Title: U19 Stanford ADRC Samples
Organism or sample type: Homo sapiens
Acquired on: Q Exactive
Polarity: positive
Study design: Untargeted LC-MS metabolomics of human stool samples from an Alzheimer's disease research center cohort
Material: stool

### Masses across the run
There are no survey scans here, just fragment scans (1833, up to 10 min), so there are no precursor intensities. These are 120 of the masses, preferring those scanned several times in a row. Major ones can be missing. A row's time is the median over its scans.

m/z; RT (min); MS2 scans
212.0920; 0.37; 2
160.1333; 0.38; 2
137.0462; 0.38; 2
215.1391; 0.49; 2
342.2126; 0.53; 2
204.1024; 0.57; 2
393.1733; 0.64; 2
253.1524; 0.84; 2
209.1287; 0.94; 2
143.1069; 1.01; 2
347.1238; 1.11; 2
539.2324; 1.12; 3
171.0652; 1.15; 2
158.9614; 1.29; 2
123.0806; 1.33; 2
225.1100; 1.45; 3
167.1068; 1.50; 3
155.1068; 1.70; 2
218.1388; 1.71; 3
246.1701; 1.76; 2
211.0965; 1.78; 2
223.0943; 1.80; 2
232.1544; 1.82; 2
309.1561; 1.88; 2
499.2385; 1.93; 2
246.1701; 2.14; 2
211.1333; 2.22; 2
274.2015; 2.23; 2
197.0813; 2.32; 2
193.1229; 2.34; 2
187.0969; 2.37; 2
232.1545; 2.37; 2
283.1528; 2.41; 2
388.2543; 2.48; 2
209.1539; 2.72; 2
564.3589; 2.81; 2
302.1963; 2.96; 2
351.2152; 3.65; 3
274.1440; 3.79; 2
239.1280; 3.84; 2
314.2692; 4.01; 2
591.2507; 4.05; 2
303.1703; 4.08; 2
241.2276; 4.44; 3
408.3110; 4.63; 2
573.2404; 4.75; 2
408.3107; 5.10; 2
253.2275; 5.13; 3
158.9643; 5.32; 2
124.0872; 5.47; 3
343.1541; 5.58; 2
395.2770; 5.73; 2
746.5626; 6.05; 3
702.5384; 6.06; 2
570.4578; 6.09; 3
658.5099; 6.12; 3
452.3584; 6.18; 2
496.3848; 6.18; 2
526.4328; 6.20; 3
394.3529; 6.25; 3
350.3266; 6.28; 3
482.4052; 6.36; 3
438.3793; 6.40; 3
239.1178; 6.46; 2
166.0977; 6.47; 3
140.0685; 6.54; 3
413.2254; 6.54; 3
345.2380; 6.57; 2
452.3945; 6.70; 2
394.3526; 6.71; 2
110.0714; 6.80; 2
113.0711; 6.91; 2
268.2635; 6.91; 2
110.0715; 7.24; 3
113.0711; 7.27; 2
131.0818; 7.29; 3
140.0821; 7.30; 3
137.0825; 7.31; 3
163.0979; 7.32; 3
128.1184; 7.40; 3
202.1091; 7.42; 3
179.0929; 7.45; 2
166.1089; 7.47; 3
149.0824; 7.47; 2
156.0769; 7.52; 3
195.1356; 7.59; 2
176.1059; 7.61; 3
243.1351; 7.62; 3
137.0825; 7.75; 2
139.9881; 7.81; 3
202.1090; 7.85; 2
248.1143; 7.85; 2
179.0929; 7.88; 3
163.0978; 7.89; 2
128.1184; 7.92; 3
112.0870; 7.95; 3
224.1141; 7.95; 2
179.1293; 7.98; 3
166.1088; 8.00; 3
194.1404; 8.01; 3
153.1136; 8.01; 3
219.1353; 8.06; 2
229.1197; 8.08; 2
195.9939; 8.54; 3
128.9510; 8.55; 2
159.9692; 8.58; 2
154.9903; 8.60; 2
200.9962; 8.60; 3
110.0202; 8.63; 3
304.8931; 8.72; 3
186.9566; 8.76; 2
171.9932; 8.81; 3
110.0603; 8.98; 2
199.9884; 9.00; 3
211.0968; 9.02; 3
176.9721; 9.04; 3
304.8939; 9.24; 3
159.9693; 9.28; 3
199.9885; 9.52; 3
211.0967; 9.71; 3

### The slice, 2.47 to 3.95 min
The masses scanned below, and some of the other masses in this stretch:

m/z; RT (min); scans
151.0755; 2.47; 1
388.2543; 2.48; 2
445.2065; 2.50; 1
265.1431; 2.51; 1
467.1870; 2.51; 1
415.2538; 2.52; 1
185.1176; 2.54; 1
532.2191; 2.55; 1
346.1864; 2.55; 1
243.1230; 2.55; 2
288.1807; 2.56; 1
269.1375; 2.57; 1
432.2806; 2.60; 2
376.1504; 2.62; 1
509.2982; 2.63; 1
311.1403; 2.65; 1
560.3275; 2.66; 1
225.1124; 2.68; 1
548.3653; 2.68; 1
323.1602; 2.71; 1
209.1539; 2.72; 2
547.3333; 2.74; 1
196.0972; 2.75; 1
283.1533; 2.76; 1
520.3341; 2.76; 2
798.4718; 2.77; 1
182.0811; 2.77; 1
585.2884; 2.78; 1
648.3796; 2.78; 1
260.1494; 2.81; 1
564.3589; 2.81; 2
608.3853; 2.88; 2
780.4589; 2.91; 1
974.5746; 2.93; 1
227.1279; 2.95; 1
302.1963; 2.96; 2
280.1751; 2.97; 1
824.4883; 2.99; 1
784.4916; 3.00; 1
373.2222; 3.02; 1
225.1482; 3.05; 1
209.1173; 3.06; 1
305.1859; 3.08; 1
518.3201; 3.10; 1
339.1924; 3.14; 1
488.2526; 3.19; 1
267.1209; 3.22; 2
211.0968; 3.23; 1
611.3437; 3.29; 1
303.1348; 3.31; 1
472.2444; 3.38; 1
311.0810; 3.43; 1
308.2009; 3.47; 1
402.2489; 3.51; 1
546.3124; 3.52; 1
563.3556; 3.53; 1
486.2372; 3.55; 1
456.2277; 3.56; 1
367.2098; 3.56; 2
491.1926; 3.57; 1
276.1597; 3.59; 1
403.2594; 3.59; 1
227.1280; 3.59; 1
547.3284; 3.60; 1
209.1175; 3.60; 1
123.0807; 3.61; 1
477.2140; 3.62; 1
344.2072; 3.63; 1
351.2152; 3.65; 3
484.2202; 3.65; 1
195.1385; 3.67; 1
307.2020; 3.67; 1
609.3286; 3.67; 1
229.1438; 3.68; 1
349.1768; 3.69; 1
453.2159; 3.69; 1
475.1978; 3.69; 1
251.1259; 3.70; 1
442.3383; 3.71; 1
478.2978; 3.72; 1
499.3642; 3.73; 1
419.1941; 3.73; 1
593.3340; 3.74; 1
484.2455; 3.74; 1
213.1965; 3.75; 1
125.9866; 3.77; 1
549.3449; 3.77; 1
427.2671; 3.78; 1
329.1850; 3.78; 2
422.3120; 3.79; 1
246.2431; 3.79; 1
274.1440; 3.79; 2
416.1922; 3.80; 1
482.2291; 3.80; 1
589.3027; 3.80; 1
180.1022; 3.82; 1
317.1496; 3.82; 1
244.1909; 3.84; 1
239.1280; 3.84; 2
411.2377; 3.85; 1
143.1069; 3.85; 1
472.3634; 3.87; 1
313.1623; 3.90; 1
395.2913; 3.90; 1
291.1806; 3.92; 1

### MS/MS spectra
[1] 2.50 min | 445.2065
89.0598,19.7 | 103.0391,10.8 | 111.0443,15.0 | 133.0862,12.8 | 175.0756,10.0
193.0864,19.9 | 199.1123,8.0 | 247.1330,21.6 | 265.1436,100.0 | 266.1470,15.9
[M+H]+ of C21H32O10; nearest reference C1(O)C(CO)OC(OC2CC3(C)COC(C)(C2)C3(O)C=CC(C)=CC(=O)O)C(O)C1O, or a close isomer.
Peaks:
m/z 111.0443 C6H7O2+
m/z 175.0756 C11H11O2+
m/z 193.0864 C11H13O3+
m/z 199.1123 C14H15O+
m/z 247.1330 C15H19O3+
m/z 265.1436 C15H21O4+

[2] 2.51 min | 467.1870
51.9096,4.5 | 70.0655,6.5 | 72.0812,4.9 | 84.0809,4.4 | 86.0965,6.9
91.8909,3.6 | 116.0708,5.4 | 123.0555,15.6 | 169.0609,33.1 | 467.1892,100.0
Comes out with scan 1, and together they fit one molecule, C21H32O10, as [M+H]+ there and [M+Na]+ here. Without that clue: Fragments with one fitting formula: 169.0609 C7H9N2O3+, 123.0555 C6H7N2O+, 116.0708 C5H10NO2+, 86.0965 C5H12N+, 84.0809 C5H10N+, 72.0812 C4H10N+, 70.0655 C4H8N+.

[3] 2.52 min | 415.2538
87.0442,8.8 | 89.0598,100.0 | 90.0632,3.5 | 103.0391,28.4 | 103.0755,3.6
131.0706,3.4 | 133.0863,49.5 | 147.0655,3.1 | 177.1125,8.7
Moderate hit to Nonaethylene glycol, OCCOCCOCCOCCOCCOCCOCCOCCOCCO; C18H38O10 as [M+H]+. The formula is firmer than the structure. (Organic oxygen compounds > Organooxygen compounds).
Peaks:
m/z 87.0442 C4H7O2+
m/z 89.0598 C4H9O2+
m/z 131.0706 C6H11O3+
m/z 133.0863 C6H13O3+
m/z 177.1125 C8H17O4+

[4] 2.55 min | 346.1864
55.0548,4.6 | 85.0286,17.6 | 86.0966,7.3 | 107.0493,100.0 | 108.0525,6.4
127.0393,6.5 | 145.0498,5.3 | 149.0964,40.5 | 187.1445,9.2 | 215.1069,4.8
Ion formula C16H28NO7+; adduct and structure open. Class: Fatty Acyls.
Peaks:
m/z 55.0548 C4H7+
m/z 85.0286 C4H5O2+
m/z 107.0493 C7H7O+
m/z 127.0393 C6H7O3+
m/z 145.0498 C6H9O4+
m/z 149.0964 C10H13O+
m/z 215.1069 C14H15O2+

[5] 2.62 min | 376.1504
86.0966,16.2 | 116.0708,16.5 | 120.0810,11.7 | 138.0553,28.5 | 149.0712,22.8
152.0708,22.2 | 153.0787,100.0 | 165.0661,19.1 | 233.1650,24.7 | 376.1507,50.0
Best ion formula, uncertain: C18H22N3O6+.
Peaks:
m/z 86.0966 C5H12N+
m/z 116.0708 C5H10NO2+
m/z 120.0810 C8H10N+
m/z 138.0553 C7H8NO2+
m/z 149.0712 C8H9N2O+
m/z 152.0708 C8H10NO2+
m/z 153.0787 C8H11NO2+•
m/z 165.0661 C8H9N2O2+
m/z 376.1507 C18H22N3O6+ (precursor)

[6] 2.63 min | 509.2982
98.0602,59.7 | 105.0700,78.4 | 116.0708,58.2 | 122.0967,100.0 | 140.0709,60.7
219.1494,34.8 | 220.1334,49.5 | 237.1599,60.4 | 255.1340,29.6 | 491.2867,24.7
Fragments with one fitting formula: 140.0709 C7H10NO2+, 122.0967 C8H12N+, 116.0708 C5H10NO2+, 105.0700 C8H9+, 98.0602 C5H8NO+. Ranked ion formulas (unconfirmed): C25H41N4O7+ 0.36.

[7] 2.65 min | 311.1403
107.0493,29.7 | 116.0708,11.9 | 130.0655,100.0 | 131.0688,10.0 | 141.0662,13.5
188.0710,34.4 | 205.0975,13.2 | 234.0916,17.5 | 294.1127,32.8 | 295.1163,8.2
[M+H]+ of C18H18N2O3; a weak lead is O=C(O)C(Cc1c[nH]c2ccccc12)NCc1ccc(O)cc1 or something close to it.
Chance of each structure for C18H18N2O3 [M+H]+:
O=C(O)C(Cc1c[nH]c2ccccc12)NCc1ccc(O)cc1, p=0.31
not listed, p=0.69
Peaks:
m/z 107.0493 C7H7O+
m/z 116.0708 C5H10NO2+
m/z 130.0655 C9H8N+
m/z 141.0662 C6H9N2O2+
m/z 188.0710 C11H10NO2+
m/z 205.0975 C11H13N2O2+
m/z 234.0916 C16H12NO+ loss of C2H7NO2
m/z 294.1127 C18H16NO3+ loss of NH3

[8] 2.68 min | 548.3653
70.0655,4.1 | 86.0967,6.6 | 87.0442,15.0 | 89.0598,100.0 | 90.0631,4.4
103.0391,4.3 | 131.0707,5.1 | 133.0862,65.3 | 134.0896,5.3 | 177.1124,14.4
C24H54NO12+; most likely C24H50O12 as [M+NH4]+. No structure assigned. Class: Organooxygen compounds.
Chance of each structure for C24H50O12 [M+NH4]+:
CCOCCOCCOCCOCCOCCOCCOCCOCCOCCOCCOCCO (in silico), p=0.13
not listed, p=0.87
Peaks:
m/z 87.0442 C4H7O2+
m/z 89.0598 C4H9O2+
m/z 103.0391 C4H7O3+
m/z 131.0707 C6H11O3+
m/z 133.0862 C6H13O3+
m/z 177.1124 C8H17O4+

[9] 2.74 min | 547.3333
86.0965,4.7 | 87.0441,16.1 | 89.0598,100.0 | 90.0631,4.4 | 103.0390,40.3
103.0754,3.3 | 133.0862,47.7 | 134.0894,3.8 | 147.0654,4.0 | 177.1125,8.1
[M+H]+ of C24H50O13, probably dodecaethylene glycol, OCCOCCOCCOCCOCCOCCOCCOCCOCCOCCOCCOCCO. Class: Organooxygen compounds.
Chance of each structure for C24H50O13 [M+H]+:
dodecaethylene glycol, OCCOCCOCCOCCOCCOCCOCCOCCOCCOCCOCCOCCO, p=0.80
not listed, p=0.20
Peaks:
m/z 87.0441 C4H7O2+
m/z 89.0598 C4H9O2+ (piece *CCOCCO)
m/z 103.0390 C4H7O3+
m/z 133.0862 C6H13O3+ (piece *CCOCCOCCO)
m/z 147.0654 C6H11O4+
m/z 177.1125 C8H17O4+ (piece *CCOCCOCCOCCO)

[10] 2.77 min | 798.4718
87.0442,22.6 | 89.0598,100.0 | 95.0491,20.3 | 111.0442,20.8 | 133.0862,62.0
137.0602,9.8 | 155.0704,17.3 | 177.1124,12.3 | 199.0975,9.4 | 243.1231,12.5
Fragments with one fitting formula: 155.0704 C8H11O3+, 137.0602 C8H9O2+, 133.0862 C6H13O3+, 111.0442 C6H7O2+, 95.0491 C6H7O+, 89.0598 C4H9O2+, 87.0442 C4H7O2+.

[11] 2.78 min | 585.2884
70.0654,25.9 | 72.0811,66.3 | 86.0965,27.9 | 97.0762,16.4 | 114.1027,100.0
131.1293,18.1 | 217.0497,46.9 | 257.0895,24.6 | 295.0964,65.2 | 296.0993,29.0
Comes out with scan 9, and the two masses fit one molecule, C24H50O13, as [M+H]+ there and [M+K]+ here. Going by this scan only: Fragments with one fitting formula: 131.1293 C5H15N4+, 114.1027 C5H12N3+, 97.0762 C5H9N2+, 86.0965 C5H12N+, 72.0811 C4H10N+, 70.0654 C4H8N+. Ranked ion formulas (unconfirmed): C25H41N6O10+ 0.13.

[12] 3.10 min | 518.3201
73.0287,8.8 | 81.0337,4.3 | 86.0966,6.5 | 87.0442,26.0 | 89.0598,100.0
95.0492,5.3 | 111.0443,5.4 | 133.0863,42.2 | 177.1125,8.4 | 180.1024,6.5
Fragments with one fitting formula: 133.0863 C6H13O3+, 111.0443 C6H7O2+, 95.0492 C6H7O+, 89.0598 C4H9O2+, 87.0442 C4H7O2+, 86.0966 C5H12N+, 73.0287 C3H5O2+.

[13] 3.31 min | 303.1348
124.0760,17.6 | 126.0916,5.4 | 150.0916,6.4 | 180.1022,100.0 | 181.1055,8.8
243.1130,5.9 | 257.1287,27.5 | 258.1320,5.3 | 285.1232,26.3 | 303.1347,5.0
C16H19N2O4+; most likely C16H18N2O4 as [M+H]+. No structure assigned.
Peaks:
m/z 124.0760 C7H10NO+
m/z 126.0916 C7H12NO+
m/z 150.0916 C9H12NO+
m/z 180.1022 C10H14NO2+
m/z 243.1130 C14H15N2O2+ loss of C2H4O2
m/z 257.1287 C15H17N2O2+ loss of CH2O2
m/z 285.1232 C16H17N2O3+ loss of H2O
m/z 303.1347 C16H19N2O4+ (precursor)

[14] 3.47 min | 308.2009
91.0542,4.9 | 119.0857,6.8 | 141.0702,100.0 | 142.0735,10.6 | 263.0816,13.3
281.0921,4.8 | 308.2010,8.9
Ion formula C21H26NO+; adduct and structure open. Class: Naphthalenes.
Peaks:
m/z 91.0542 C7H7+
m/z 119.0857 C9H11+
m/z 141.0702 C11H9+
m/z 308.2010 C21H26NO+ (precursor)

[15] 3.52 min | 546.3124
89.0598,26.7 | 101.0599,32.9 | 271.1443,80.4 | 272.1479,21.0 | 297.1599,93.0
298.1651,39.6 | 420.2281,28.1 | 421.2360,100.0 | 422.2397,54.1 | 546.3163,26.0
Fragments with one fitting formula: 101.0599 C5H9O2+, 89.0598 C4H9O2+.

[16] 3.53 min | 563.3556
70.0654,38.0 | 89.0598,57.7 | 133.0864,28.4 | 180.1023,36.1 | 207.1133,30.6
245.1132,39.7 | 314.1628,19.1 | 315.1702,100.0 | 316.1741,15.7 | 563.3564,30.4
Fragments with one fitting formula: 133.0864 C6H13O3+, 89.0598 C4H9O2+, 70.0654 C4H8N+.

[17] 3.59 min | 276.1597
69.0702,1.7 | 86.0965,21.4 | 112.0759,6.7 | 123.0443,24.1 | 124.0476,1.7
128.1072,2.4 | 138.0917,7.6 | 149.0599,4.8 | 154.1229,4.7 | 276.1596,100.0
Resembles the [M+H]+ spectrum of Piperanine (O=C(C=CCCc1ccc2c(c1)OCO2)N1CCCCC1, m/z 288.1594); the precursor differs by -C. That gives C16H21NO3 ([M+H]+). The link is tentative.
Peaks:
m/z 69.0702 C5H9+
m/z 86.0965 C5H12N+
m/z 112.0759 C6H10NO+
m/z 123.0443 C7H7O2+
m/z 128.1072 C7H14NO+
m/z 138.0917 C8H12NO+
m/z 149.0599 C9H9O2+
m/z 154.1229 C9H16NO+
m/z 276.1596 C16H22NO3+ (precursor)

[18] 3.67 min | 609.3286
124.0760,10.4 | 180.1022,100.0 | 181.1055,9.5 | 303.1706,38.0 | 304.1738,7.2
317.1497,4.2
Best ion formula, uncertain: C33H45N4O7+. Class: Tetrapyrroles and derivatives.
Peaks:
m/z 124.0760 C7H10NO+
m/z 180.1022 C10H14NO2+
m/z 303.1706 C17H23N2O3+
m/z 317.1497 C17H21N2O4+

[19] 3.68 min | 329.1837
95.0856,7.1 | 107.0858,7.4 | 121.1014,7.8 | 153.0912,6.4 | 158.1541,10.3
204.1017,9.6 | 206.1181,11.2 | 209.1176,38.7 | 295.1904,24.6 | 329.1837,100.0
Best ion formula, uncertain: C17H26N2NaO3+. Another ion of the same compound would help confirm this.
Peaks:
m/z 95.0856 C7H11+
m/z 107.0858 C8H11+
m/z 121.1014 C9H13+
m/z 153.0912 C9H13O2+
m/z 158.1541 C9H20NO+
m/z 204.1017 C12H14NO2+
m/z 206.1181 C12H16NO2+
m/z 209.1176 C12H17O3+
m/z 329.1837 C17H26N2NaO3+ (precursor)

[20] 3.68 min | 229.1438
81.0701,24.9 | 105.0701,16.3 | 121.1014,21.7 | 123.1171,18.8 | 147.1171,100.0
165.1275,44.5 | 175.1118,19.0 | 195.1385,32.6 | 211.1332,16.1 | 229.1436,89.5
[M+H]+ of C12H20O4. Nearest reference: FA 12:2;O2; the fit is partial. Class: fatty acid.
Peaks:
m/z 81.0701 C6H9+
m/z 105.0701 C8H9+
m/z 121.1014 C9H13+
m/z 123.1171 C9H15+
m/z 147.1171 C11H15+
m/z 165.1275 C11H17O+ loss of CH2O2 + H2O
m/z 175.1118 C12H15O+ loss of 3 H2O
m/z 229.1436 C12H21O4+ (precursor)

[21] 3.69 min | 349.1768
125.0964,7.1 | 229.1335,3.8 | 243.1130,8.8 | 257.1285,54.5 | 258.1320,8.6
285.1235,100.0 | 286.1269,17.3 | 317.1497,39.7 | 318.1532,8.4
C18H25N2O5+; most likely C18H24N2O5 as [M+H]+. No structure assigned.
Peaks:
m/z 125.0964 C8H13O+
m/z 243.1130 C14H15N2O2+
m/z 257.1285 C15H17N2O2+ loss of C3H8O3
m/z 285.1235 C16H17N2O3+
m/z 317.1497 C17H21N2O4+ loss of CH4O

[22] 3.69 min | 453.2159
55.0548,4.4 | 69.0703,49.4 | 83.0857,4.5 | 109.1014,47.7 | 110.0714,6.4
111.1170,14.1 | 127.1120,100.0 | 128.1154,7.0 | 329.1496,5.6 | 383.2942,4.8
Best ion formula, uncertain: C20H37O9S+. Another ion of the same compound would help confirm this.
Peaks:
m/z 55.0548 C4H7+
m/z 69.0703 C5H9+
m/z 83.0857 C6H11+
m/z 109.1014 C8H13+
m/z 111.1170 C8H15+
m/z 127.1120 C8H15O+

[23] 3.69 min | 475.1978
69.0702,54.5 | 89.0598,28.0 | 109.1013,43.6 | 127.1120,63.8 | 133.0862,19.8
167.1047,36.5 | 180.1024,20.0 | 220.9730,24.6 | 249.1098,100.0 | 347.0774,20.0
Best ion formula, uncertain: C20H36NaO9S+.
Peaks:
m/z 69.0702 C5H9+
m/z 89.0598 C4H9O2+
m/z 109.1013 C8H13+
m/z 127.1120 C8H15O+
m/z 133.0862 C6H13O3+
m/z 167.1047 C8H16NaO2+
m/z 220.9730 C4H6NaO7S+
m/z 249.1098 C12H18NaO4+
m/z 347.0774 C12H20NaO8S+

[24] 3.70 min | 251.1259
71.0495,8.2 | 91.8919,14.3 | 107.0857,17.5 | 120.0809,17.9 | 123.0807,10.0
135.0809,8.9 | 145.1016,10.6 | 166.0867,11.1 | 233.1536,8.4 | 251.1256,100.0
Appears at about the same time as scan 20, and the two masses fit one molecule, C12H20O4, as [M+H]+ there and [M+Na]+ here. Without that clue: Fragments with one fitting formula: 123.0807 C8H11O+, 120.0809 C8H10N+, 107.0857 C8H11+, 71.0495 C4H7O+.

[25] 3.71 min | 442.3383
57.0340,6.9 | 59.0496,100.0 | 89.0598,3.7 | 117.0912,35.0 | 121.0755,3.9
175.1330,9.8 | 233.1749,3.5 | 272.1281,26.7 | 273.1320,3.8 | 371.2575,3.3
[M+NH4]+ of C21H44O8, probably PPG (7), CC(O)COC(C)COC(C)COC(C)COC(C)COC(C)COC(C)CO. Class: Organooxygen compounds.
Chance of each structure for C21H44O8 [M+NH4]+:
PPG (7), CC(O)COC(C)COC(C)COC(C)COC(C)COC(C)COC(C)CO, p=0.82
CC(O)COCC(C)OCC(C)OCC(C)OCC(C)OCC(C)OCC(C)O, p=0.03
not listed, p=0.15
Peaks:
m/z 57.0340 C3H5O+
m/z 59.0496 C3H7O+
m/z 117.0912 C6H13O2+
m/z 175.1330 C9H19O3+

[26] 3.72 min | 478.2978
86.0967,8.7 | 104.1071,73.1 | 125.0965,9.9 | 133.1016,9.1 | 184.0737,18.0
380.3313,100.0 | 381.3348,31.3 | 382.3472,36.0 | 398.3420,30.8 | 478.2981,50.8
Best ion formula, uncertain: C27H44NO4S+. A better scan would help confirm this.
Peaks:
m/z 86.0967 C5H12N+
m/z 104.1071 C5H14NO+
m/z 125.0965 C8H13O+
m/z 133.1016 C10H13+
m/z 380.3313 C27H42N+ loss of H2O4S
m/z 382.3472 C27H44N+ loss of O4S
m/z 398.3420 C27H44NO+ loss of SO3
m/z 478.2981 C27H44NO4S+ (precursor)

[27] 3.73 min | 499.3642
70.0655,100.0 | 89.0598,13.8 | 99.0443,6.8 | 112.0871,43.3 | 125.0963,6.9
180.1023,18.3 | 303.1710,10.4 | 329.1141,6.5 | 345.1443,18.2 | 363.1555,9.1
Fragments with one fitting formula: 125.0963 C8H13O+, 112.0871 C5H10N3+, 99.0443 C5H7O2+, 89.0598 C4H9O2+, 70.0655 C4H8N+. Ranked ion formulas (unconfirmed): C29H47N4O3+ 0.14.

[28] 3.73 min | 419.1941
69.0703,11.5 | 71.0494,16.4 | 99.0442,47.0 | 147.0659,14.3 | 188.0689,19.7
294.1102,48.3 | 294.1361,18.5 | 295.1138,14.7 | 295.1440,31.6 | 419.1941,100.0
Best ion formula, uncertain: C23H28N2NaO4+. Another ion of the same compound would help confirm this.
Peaks:
m/z 69.0703 C5H9+
m/z 71.0494 C4H7O+
m/z 99.0442 C5H7O2+
m/z 147.0659 C6H11O4+
m/z 188.0689 C9H11NNaO2+
m/z 294.1102 C16H17NNaO3+
m/z 294.1361 C18H18N2O2+•
m/z 295.1440 C18H19N2O2+
m/z 419.1941 C23H28N2NaO4+ (precursor)

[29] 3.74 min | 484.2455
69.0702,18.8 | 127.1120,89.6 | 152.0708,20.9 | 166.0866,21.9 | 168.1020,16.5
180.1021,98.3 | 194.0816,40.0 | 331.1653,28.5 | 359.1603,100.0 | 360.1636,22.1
Best ion formula, uncertain: C26H34N3O6+. A better scan would help confirm this.
Peaks:
m/z 69.0702 C5H9+
m/z 127.1120 C8H15O+
m/z 152.0708 C8H10NO2+
m/z 166.0866 C9H12NO2+
m/z 168.1020 C9H14NO2+
m/z 180.1021 C10H14NO2+
m/z 194.0816 C10H12NO3+
m/z 331.1653 C18H23N2O4+
m/z 359.1603 C19H23N2O5+

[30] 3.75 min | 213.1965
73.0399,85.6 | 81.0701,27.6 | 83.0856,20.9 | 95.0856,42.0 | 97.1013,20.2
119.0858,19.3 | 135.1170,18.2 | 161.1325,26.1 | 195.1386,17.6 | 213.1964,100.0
C12H25N2O+; most likely C12H24N2O as [M+H]+. No structure assigned.
Chance of each structure for C12H24N2O [M+H]+:
C=CCCCCCCCCCNC(N)=O (in silico), p=0.20
not listed, p=0.80
Peaks:
m/z 73.0399 C2H5N2O+
m/z 81.0701 C6H9+
m/z 83.0856 C6H11+
m/z 95.0856 C7H11+
m/z 97.1013 C7H13+
m/z 135.1170 C10H15+
m/z 213.1964 C12H25N2O+ (precursor)

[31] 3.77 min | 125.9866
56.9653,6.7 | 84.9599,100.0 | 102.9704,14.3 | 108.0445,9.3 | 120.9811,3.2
Likely calcium adduct ion: CaC3H4NO2+.

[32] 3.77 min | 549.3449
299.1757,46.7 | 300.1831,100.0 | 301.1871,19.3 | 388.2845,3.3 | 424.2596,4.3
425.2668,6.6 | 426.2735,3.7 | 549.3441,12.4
C32H45N4O4+; most likely C32H44N4O4 as [M+H]+. No structure assigned. A better scan would help confirm this.
Peaks:
m/z 299.1757 C18H23N2O2+
m/z 300.1831 C18H24N2O2+•
m/z 424.2596 C25H34N3O3+
m/z 549.3441 C32H45N4O4+ (precursor)

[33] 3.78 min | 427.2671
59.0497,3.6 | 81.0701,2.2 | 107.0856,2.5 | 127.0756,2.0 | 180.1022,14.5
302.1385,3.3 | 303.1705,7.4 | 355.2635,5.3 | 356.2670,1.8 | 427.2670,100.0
Ion formula C21H40NaO7+; adduct and structure open. Another ion of the same compound would help confirm this.

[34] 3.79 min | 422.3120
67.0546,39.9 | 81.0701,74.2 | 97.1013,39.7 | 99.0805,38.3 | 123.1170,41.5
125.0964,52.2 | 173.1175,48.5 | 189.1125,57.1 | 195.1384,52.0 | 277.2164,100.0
Probably MG 18:1;O3, C21H40O7, as [M+NH4]+.
Peaks:
m/z 67.0546 C5H7+
m/z 81.0701 C6H9+
m/z 97.1013 C7H13+
m/z 99.0805 C6H11O+
m/z 123.1170 C9H15+
m/z 125.0964 C8H13O+
m/z 173.1175 C9H17O3+
m/z 189.1125 C9H17O4+
m/z 195.1384 C12H19O2+
m/z 277.2164 C18H29O2+

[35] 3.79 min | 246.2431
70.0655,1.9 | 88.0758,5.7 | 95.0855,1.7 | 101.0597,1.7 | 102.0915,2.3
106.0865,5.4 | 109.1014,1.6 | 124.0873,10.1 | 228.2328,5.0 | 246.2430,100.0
Ion formula C14H32NO2+; adduct and structure open. Class: Fatty Acyls.
Peaks:
m/z 95.0855 C7H11+
m/z 101.0597 C5H9O2+
m/z 109.1014 C8H13+
m/z 228.2328 C14H30NO+ loss of H2O
m/z 246.2430 C14H32NO2+ (precursor)

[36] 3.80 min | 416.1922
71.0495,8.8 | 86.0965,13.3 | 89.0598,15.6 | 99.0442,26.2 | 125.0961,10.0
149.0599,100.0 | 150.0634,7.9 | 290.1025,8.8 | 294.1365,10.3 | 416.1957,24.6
C19H30NO9+; most likely C19H26O9 as [M+NH4]+. No structure assigned. Class: Benzene and substituted derivatives.
Chance of each structure for C19H26O9 [M+NH4]+:
O=C(CCC(=O)OCCOCCOC(=O)c1ccccc1)OCCOCCO (in silico), p=0.11
not listed, p=0.89
Peaks:
m/z 71.0495 C4H7O+
m/z 89.0598 C4H9O2+
m/z 99.0442 C5H7O2+
m/z 125.0961 C8H13O+
m/z 149.0599 C9H9O2+
m/z 416.1957 C19H30NO9+ (precursor)

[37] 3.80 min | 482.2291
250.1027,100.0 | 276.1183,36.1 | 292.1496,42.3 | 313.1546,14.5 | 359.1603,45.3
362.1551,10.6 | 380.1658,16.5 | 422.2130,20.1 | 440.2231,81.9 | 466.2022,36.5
Best ion formula, uncertain: C26H32N3O6+. A better scan would help confirm this.

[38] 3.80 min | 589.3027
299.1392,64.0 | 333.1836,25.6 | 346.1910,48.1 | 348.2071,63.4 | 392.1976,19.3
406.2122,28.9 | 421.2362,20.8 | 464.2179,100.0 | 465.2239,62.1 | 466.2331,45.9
C33H41N4O6+; most likely C33H40N4O6 as [M+H]+. No structure assigned.
Peaks:
m/z 299.1392 C17H19N2O3+
m/z 333.1836 C21H23N3O+•
m/z 346.1910 C22H24N3O+
m/z 348.2071 C22H26N3O+
m/z 392.1976 C23H26N3O3+
m/z 406.2122 C24H28N3O3+
m/z 421.2362 C25H31N3O3+•
m/z 464.2179 C26H30N3O5+
m/z 466.2331 C26H32N3O5+

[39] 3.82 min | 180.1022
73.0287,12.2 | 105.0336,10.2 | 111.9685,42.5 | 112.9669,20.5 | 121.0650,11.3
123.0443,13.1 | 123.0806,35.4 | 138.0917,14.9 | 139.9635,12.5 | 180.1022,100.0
Ion formula C10H14NO2+; adduct and structure open.
Peaks:
m/z 73.0287 C3H5O2+
m/z 105.0336 C7H5O+ loss of C3H9NO
m/z 121.0650 C8H9O+ loss of C2H5NO
m/z 123.0443 C7H7O2+ loss of C3H7N
m/z 123.0806 C8H11O+ loss of C2H3NO
m/z 138.0917 C8H12NO+ loss of C2H2O
m/z 180.1022 C10H14NO2+ (precursor)

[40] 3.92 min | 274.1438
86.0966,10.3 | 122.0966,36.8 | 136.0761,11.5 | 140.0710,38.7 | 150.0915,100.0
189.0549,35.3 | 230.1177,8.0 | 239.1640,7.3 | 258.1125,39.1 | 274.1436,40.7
C16H20NO3+; most likely C16H19NO3 as [M+H]+. No structure assigned.
Chance of each structure for C16H19NO3 [M+H]+:
O=C(C=CC=Cc1ccc(O)c(O)c1)N1CCCCC1, p=0.48
not listed, p=0.52
Peaks:
m/z 86.0966 C5H12N+
m/z 122.0966 C8H12N+
m/z 136.0761 C8H10NO+
m/z 140.0710 C7H10NO2+
m/z 150.0915 C9H12NO+
m/z 189.0549 C11H9O3+ loss of C5H11N
m/z 230.1177 C14H16NO2+ loss of C2H4O
m/z 258.1125 C15H16NO3+ loss of CH4
m/z 274.1436 C16H20NO3+ (precursor)

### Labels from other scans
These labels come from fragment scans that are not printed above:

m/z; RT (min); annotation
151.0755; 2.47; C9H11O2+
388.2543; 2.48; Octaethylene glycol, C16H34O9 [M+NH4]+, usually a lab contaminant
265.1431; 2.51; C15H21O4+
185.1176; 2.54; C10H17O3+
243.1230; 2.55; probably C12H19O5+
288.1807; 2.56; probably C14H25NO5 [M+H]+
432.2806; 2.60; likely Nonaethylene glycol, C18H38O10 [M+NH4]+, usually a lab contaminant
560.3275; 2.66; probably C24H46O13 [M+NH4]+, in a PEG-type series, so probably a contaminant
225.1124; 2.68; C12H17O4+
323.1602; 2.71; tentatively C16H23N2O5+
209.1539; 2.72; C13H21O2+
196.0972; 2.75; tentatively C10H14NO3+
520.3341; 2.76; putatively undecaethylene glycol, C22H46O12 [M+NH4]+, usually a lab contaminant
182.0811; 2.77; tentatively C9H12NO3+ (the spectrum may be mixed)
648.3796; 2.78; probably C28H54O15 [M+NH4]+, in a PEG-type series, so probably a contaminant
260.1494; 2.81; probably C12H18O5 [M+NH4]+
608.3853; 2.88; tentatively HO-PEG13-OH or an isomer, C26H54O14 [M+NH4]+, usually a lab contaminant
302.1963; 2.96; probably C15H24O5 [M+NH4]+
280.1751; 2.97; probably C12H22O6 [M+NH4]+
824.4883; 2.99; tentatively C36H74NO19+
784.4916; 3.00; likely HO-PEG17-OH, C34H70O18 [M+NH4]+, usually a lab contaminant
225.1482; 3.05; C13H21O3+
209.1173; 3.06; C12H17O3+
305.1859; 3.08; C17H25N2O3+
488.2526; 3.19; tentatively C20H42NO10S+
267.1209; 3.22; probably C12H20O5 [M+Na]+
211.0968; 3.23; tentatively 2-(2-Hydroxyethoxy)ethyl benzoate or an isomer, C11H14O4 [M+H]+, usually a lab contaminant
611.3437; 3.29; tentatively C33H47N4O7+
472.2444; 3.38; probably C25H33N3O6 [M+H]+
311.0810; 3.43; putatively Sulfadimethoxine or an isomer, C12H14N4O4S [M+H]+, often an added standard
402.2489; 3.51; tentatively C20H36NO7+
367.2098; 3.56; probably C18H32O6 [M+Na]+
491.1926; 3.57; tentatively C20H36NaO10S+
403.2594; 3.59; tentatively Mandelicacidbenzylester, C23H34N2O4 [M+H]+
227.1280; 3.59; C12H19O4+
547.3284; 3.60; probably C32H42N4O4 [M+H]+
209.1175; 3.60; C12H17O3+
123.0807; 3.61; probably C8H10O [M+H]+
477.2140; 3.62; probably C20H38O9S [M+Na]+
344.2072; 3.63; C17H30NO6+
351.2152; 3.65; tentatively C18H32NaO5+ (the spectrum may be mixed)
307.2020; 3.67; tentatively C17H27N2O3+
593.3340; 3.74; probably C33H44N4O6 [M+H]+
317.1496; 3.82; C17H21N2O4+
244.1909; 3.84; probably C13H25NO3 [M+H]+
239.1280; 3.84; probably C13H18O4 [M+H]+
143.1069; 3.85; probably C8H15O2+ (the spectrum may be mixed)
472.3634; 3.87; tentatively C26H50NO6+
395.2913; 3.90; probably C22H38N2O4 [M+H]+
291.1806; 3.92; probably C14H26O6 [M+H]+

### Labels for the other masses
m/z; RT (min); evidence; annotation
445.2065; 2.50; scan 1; tentatively CC(C=CC1(O)C2(C)COC1(C)CC(OC1OC(CO)C(O)C(O)C1O)C2)=CC(=O)O or an isomer, C21H32O10 [M+H]+
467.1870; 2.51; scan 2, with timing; probably [M+Na]+ of the molecule that gives 445.2065 (C21H32O10)
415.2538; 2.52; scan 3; tentatively Nonaethylene glycol or an isomer, C18H38O10 [M+H]+, usually a lab contaminant
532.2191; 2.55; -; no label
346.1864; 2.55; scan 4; C16H28NO7+
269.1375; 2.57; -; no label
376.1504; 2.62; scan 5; tentatively C18H22N3O6+
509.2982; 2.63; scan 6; no label
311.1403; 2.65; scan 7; tentatively O=C(O)C(Cc1c[nH]c2ccccc12)NCc1ccc(O)cc1 or an isomer, C18H18N2O3 [M+H]+
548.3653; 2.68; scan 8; probably C24H50O12 [M+NH4]+, in a PEG-type series, so probably a contaminant
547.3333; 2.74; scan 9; likely dodecaethylene glycol, C24H50O13 [M+H]+, usually a lab contaminant
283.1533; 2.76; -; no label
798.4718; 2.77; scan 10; no label
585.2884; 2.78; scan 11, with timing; probably [M+K]+ of the molecule that gives 547.3333 (likely dodecaethylene glycol), usually a lab contaminant
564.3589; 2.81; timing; probably [M+NH4]+ of the molecule that gives 547.3333 (likely dodecaethylene glycol), usually a lab contaminant
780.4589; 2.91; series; probably a PEG-type polymer or detergent, in a series 44.026 Da apart in neutral mass
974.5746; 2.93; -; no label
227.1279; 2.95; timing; probably [M+H-2H2O]+ of the molecule that gives 280.1751 (C12H22O6)
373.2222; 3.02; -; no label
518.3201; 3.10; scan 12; no label
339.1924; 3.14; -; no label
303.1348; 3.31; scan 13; probably C16H18N2O4 [M+H]+
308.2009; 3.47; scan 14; C21H26NO+
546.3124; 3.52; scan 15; no label
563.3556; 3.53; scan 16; no label
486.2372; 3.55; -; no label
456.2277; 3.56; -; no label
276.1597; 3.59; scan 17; probably C16H21NO3 [M+H]+
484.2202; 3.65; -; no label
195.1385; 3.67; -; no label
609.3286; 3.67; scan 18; tentatively C33H45N4O7+
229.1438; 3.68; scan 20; tentatively FA 12:2;O2 or an isomer, C12H20O4 [M+H]+
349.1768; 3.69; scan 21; probably C18H24N2O5 [M+H]+
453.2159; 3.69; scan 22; tentatively C20H37O9S+
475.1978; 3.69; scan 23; tentatively C20H36NaO9S+
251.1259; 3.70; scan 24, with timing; probably [M+Na]+ of the molecule that gives 229.1438 (tentatively FA 12:2;O2 or an isomer)
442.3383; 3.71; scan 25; likely PPG (7), C21H44O8 [M+NH4]+, usually a lab contaminant
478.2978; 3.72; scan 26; tentatively C27H44NO4S+
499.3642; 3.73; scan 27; no label
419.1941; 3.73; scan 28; tentatively C23H28N2NaO4+
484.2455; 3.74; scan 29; tentatively C26H34N3O6+
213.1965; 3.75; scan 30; probably C12H24N2O [M+H]+
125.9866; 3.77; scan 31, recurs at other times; probably a calcium adduct ion (perhaps background, or a peak's tail)
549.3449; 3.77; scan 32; probably C32H44N4O4 [M+H]+
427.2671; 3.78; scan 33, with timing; probably [M+Na]+ of the molecule that gives 422.3120 (likely MG 18:1;O3)
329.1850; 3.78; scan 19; tentatively C17H26N2NaO3+
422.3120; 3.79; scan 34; likely MG 18:1;O3, C21H40O7 [M+NH4]+
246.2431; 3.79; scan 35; C14H32NO2+
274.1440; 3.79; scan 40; probably C16H19NO3 [M+H]+
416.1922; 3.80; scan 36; probably C19H26O9 [M+NH4]+
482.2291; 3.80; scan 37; tentatively C26H32N3O6+
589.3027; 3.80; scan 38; probably C33H40N4O6 [M+H]+
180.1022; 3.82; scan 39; C10H14NO2+
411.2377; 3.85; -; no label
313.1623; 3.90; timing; probably [M+Na]+ of the molecule that gives 291.1806 (C14H26O6)

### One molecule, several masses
- At 2.50 min, 2 masses probably come from one molecule, tentatively CC(C=CC1(O)C2(C)COC1(C)CC(OC1OC(CO)C(O)C(O)C1O)C2)=CC(=O)O or an isomer (C21H32O10): 445.2065 [M+H]+ and 467.1870 [M+Na]+.
- At 2.74 min, 3 masses probably come from one molecule, likely dodecaethylene glycol (C24H50O13), usually a lab contaminant: 547.3333 [M+H]+, 564.3589 [M+NH4]+ and 585.2884 [M+K]+.
- At 2.97 min, 2 masses probably come from one molecule, C12H22O6: 280.1751 [M+NH4]+ and 227.1279 [M+H-2H2O]+.
- At 3.68 min, 2 masses probably come from one molecule, tentatively FA 12:2;O2 or an isomer (C12H20O4): 229.1438 [M+H]+ and 251.1259 [M+Na]+.
- At 3.79 min, 2 masses probably come from one molecule, likely MG 18:1;O3 (C21H40O7): 422.3120 [M+NH4]+ and 427.2671 [M+Na]+.
- At 3.92 min, 2 masses probably come from one molecule, C14H26O6: 291.1806 [M+H]+ and 313.1623 [M+Na]+.